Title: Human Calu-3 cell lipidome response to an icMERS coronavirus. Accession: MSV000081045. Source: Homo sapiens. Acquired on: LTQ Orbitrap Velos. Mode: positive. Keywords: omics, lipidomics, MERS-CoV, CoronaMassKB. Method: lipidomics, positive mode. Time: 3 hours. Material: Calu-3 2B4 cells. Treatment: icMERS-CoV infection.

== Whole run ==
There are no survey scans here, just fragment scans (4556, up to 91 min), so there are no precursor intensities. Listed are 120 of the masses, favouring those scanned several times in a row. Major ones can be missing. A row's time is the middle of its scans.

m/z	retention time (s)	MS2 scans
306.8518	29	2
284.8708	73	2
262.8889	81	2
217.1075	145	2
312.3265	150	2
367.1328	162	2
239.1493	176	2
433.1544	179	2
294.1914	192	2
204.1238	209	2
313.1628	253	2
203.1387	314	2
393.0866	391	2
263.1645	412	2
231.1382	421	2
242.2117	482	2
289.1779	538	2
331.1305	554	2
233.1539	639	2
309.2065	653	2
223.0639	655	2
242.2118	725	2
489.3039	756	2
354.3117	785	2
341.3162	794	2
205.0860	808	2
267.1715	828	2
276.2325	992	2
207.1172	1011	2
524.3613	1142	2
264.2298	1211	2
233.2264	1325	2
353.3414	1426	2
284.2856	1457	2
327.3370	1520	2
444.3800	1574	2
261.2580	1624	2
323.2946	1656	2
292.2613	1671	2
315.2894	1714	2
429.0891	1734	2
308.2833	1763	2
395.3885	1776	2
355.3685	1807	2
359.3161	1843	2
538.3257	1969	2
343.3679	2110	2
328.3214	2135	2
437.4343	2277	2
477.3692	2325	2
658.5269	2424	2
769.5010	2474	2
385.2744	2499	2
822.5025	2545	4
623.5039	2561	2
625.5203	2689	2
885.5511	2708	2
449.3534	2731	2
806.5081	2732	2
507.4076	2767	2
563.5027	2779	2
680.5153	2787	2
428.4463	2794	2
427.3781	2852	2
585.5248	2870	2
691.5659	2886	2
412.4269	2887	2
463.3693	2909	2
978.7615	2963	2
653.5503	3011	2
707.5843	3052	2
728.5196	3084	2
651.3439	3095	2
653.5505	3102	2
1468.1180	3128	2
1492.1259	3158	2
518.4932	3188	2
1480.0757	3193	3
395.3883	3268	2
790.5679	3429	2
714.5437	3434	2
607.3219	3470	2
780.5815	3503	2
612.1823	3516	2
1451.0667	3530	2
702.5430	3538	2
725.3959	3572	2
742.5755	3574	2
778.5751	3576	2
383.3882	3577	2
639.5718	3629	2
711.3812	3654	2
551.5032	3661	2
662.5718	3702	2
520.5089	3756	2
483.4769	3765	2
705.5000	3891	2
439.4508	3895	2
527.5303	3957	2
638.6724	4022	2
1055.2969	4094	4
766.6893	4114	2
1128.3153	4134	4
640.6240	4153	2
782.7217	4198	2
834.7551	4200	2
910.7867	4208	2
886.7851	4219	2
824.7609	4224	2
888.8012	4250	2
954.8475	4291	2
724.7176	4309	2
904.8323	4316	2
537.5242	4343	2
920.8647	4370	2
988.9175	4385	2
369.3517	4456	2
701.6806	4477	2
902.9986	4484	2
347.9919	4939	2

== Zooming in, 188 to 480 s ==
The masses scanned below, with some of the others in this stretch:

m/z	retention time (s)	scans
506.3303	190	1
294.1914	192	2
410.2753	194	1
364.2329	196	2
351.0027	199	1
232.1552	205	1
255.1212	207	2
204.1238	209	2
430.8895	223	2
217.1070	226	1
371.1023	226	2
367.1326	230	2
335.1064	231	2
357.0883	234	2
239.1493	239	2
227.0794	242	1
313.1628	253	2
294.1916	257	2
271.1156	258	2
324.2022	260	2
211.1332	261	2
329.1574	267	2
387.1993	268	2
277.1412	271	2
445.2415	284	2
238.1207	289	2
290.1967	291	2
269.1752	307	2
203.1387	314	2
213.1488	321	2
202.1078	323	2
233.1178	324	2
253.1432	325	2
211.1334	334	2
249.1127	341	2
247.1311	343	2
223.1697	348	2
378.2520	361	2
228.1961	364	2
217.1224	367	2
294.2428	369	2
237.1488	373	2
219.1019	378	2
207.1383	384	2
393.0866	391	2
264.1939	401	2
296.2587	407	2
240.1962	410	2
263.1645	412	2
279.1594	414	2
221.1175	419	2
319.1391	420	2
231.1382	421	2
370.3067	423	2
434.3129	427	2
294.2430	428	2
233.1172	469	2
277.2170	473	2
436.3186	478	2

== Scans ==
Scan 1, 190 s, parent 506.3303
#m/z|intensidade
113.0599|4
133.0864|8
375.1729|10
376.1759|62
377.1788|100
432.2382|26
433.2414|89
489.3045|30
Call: Precursor loses NH3 to 489.3045. Small ions: 133.0864 C6H13O3+.

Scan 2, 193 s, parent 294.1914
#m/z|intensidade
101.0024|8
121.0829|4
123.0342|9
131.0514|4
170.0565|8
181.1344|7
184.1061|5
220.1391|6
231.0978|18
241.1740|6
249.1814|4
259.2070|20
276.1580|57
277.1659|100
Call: Tentative composition C13H28NO6+. A better scan would help confirm this.
Peak assignments: 277.1659 C13H25O6+ (NH3 lost)

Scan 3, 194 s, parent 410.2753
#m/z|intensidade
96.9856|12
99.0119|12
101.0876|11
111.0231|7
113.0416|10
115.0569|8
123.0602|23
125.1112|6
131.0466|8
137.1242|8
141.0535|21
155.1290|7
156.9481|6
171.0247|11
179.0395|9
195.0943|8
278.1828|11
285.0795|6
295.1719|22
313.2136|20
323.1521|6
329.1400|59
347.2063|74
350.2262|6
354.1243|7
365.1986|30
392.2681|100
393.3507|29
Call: Tentative composition C19H40NO8+. A better scan would help confirm this. Some main peaks are unassigned, so the spectrum may be mixed.

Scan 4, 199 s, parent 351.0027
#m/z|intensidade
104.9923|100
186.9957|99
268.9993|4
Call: Reads as salt cluster ion (C8H12O8Na5+).

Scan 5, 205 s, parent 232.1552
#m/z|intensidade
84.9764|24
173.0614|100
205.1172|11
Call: Tentative composition C11H22NO4+. A better scan would help confirm this. Some main peaks are unassigned, so the spectrum may be mixed.

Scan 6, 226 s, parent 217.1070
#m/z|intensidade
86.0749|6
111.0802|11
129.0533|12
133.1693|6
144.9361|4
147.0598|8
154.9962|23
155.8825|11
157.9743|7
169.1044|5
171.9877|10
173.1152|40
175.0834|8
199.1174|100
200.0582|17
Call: Composition C10H17O5+; not identified further. A better scan would help confirm this. Some main peaks are unassigned, so the spectrum may be mixed.

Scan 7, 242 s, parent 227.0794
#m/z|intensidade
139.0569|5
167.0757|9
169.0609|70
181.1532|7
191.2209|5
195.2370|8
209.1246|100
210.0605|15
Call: Composition C11H12N2NaO2+; not identified further. A better scan would help confirm this. Some main peaks are unassigned, so the spectrum may be mixed.

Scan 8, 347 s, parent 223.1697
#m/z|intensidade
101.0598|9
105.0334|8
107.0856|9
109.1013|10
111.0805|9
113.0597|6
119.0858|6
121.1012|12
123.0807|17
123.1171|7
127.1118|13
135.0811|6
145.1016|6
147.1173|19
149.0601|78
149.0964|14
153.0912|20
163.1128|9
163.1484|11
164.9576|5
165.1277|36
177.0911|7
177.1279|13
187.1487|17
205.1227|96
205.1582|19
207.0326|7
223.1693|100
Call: Ion C14H23O2+, likely [M+H]+ of C14H22O2; structure open.
Peak assignments: 101.0598 C5H9O2+ (C9H14 lost) | 105.0334 C7H5O+ | 107.0856 C8H11+ (C6H12O2 lost) | 109.1013 C8H13+ (C6H10O2 lost) | 111.0805 C7H11O+ (C7H12O lost) | 113.0597 C6H9O2+ (C8H14 lost) | 119.0858 C9H11+ (C5H12O2 lost) | 121.1012 C9H13+ (C5H10O2 lost) | 123.0807 C8H11O+ (C6H12O lost) | 123.1171 C9H15+ (C5H8O2 lost) | 127.1118 C8H15O+ (C6H8O lost) | 135.0811 C9H11O+ (C5H12O lost) | 145.1016 C11H13+ | 147.1173 C11H15+ (C3H8O2 lost) | 149.0964 C10H13O+ (C4H10O lost) | 153.0912 C9H13O2+ (C5H10 lost) | 163.1128 C11H15O+ (C3H8O lost) | 163.1484 C12H19+ (C2H4O2 lost) | 165.1277 C11H17O+ (C3H6O lost) | 177.1279 C12H17O+ (C2H6O lost) | 187.1487 C14H19+ (2 H2O lost) | 205.1582 C14H21O+ (H2O lost) | 223.1693 C14H23O2+ precursor

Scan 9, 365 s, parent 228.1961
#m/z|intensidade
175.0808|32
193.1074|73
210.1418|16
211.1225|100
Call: Tentative composition C13H26NO2+. A better scan would help confirm this. Some main peaks are unassigned, so the spectrum may be mixed.

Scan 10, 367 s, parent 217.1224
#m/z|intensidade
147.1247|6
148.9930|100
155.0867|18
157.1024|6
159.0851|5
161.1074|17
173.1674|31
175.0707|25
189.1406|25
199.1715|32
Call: Composition C14H17O2+; not identified further. A better scan would help confirm this. Some main peaks are unassigned, so the spectrum may be mixed.

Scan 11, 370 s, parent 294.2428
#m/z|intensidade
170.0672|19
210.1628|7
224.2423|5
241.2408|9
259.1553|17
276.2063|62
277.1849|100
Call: Tentative composition C18H32NO2+. Some main peaks are unassigned, so the spectrum may be mixed.

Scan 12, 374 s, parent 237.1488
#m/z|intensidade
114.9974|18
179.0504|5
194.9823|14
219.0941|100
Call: Composition C14H21O3+; not identified further. A better scan would help confirm this. Some main peaks are unassigned, so the spectrum may be mixed.

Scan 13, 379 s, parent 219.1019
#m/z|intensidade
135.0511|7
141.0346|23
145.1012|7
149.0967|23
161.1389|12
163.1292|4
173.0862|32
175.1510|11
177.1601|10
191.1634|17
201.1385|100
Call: Composition C13H15O3+; not identified further. A better scan would help confirm this. Some main peaks are unassigned, so the spectrum may be mixed.

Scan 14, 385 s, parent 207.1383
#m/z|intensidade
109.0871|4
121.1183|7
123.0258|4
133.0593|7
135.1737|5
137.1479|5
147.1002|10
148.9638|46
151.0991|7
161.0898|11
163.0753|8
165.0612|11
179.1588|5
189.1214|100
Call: Tentative composition C13H19O2+. A better scan would help confirm this. Some main peaks are unassigned, so the spectrum may be mixed.

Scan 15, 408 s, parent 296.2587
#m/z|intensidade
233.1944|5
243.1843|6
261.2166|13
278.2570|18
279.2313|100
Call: Tentatively the lipid FA 18:3 (C18H30O2, [M+NH4]+). A better scan would help confirm this.
Peak assignments: 279.2313 C18H31O2+ (NH3 lost)

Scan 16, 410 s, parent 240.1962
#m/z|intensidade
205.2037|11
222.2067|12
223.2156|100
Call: Composition C14H26NO2+; not identified further. A better scan would help confirm this. Some main peaks are unassigned, so the spectrum may be mixed.

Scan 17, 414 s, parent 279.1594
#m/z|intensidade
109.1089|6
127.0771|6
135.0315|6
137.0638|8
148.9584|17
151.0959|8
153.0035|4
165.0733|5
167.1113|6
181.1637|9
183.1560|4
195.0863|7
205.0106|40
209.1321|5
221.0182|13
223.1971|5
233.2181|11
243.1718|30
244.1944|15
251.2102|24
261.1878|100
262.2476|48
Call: Composition C16H23O4+; not identified further. A better scan would help confirm this. Some main peaks are unassigned, so the spectrum may be mixed.

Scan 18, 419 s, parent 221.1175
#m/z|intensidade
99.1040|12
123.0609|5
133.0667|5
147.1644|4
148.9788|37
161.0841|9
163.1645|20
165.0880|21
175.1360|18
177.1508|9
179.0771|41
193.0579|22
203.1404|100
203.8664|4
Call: Composition C13H17O3+; not identified further. A better scan would help confirm this. Some main peaks are unassigned, so the spectrum may be mixed.

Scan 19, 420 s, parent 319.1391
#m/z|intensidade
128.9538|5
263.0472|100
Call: Tentative composition C14H23O8+. This ion alone may not settle the call. Some main peaks are unassigned, so the spectrum may be mixed.

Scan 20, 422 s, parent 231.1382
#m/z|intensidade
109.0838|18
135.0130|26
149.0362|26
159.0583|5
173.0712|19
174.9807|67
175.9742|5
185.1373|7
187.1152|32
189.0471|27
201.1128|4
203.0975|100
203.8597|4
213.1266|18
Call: Tentative composition C15H19O2+. Some main peaks are unassigned, so the spectrum may be mixed.

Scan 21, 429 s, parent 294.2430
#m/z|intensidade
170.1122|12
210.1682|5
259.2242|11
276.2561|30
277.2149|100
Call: Tentative composition C18H32NO2+.

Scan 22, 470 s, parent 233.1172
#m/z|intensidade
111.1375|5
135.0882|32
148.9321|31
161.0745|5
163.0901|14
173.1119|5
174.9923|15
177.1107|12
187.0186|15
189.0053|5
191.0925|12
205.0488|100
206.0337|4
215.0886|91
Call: Composition C14H17O3+; not identified further. A better scan would help confirm this. Some main peaks are unassigned, so the spectrum may be mixed.

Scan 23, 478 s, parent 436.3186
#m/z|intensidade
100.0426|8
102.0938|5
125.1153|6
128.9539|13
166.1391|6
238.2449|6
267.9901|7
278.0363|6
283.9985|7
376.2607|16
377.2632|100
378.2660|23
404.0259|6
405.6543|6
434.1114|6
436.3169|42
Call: Tentative composition C25H38N7+. This ion alone may not settle the call. Some main peaks are unassigned, so the spectrum may be mixed.

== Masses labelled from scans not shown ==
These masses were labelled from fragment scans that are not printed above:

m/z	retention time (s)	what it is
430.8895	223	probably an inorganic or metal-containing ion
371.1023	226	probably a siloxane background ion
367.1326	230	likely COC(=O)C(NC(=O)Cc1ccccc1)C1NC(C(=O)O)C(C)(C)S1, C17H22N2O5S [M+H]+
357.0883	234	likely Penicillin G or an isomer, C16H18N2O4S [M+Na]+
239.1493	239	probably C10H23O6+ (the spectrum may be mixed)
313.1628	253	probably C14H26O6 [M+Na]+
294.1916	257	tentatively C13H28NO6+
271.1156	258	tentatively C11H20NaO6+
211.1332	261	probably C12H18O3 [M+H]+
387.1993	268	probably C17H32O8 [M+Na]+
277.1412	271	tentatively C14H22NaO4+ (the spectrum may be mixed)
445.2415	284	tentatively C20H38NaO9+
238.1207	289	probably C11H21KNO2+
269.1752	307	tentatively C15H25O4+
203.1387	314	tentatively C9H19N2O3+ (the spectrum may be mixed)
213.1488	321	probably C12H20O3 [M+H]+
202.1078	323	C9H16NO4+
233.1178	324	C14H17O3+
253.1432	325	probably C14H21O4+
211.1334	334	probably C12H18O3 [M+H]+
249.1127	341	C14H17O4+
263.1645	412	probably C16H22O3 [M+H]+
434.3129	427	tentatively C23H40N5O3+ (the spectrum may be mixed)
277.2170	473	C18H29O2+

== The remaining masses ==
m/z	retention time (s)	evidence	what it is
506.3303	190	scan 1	not assigned
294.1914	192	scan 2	tentatively C13H28NO6+
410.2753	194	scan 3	tentatively C19H40NO8+ (the spectrum may be mixed)
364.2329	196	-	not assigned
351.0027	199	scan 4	probably a salt cluster ion
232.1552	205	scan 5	tentatively C11H22NO4+ (the spectrum may be mixed)
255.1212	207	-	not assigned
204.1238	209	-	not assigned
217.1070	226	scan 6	probably C10H17O5+ (the spectrum may be mixed)
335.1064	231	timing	probably [M+H]+ of the molecule that gives 357.0883 (likely Penicillin G or an isomer)
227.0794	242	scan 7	probably C11H12N2NaO2+ (the spectrum may be mixed)
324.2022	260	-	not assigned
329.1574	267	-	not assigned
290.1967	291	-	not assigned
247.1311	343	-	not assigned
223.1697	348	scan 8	probably C14H22O2 [M+H]+
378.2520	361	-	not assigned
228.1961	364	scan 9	tentatively C13H26NO2+ (the spectrum may be mixed)
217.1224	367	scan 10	probably C14H17O2+ (the spectrum may be mixed)
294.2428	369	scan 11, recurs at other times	tentatively C18H32NO2+ (the spectrum may be mixed) (perhaps background, or a peak's tail)
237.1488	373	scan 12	probably C14H21O3+ (the spectrum may be mixed)
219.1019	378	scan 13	probably C13H15O3+ (the spectrum may be mixed)
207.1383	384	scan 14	tentatively C13H19O2+ (the spectrum may be mixed)
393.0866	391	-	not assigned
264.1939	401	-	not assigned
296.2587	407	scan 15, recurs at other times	tentatively FA 18:3, C18H30O2 [M+NH4]+ (perhaps background, or a peak's tail)
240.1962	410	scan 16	probably C14H26NO2+ (the spectrum may be mixed)
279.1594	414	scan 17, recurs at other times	probably C16H23O4+ (the spectrum may be mixed) (perhaps background, or a peak's tail)
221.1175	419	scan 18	probably C13H17O3+ (the spectrum may be mixed)
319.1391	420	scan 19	tentatively C14H23O8+ (the spectrum may be mixed)
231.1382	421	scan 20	tentatively C15H19O2+ (the spectrum may be mixed)
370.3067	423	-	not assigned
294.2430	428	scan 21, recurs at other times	tentatively C18H32NO2+ (perhaps background, or a peak's tail)
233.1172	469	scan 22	probably C14H17O3+ (the spectrum may be mixed)
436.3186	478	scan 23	tentatively C25H38N7+ (the spectrum may be mixed)

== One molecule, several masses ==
- At 234 s, 2 masses probably come from one molecule, likely Penicillin G or an isomer (C16H18N2O4S): 357.0883 [M+Na]+ and 335.1064 [M+H]+.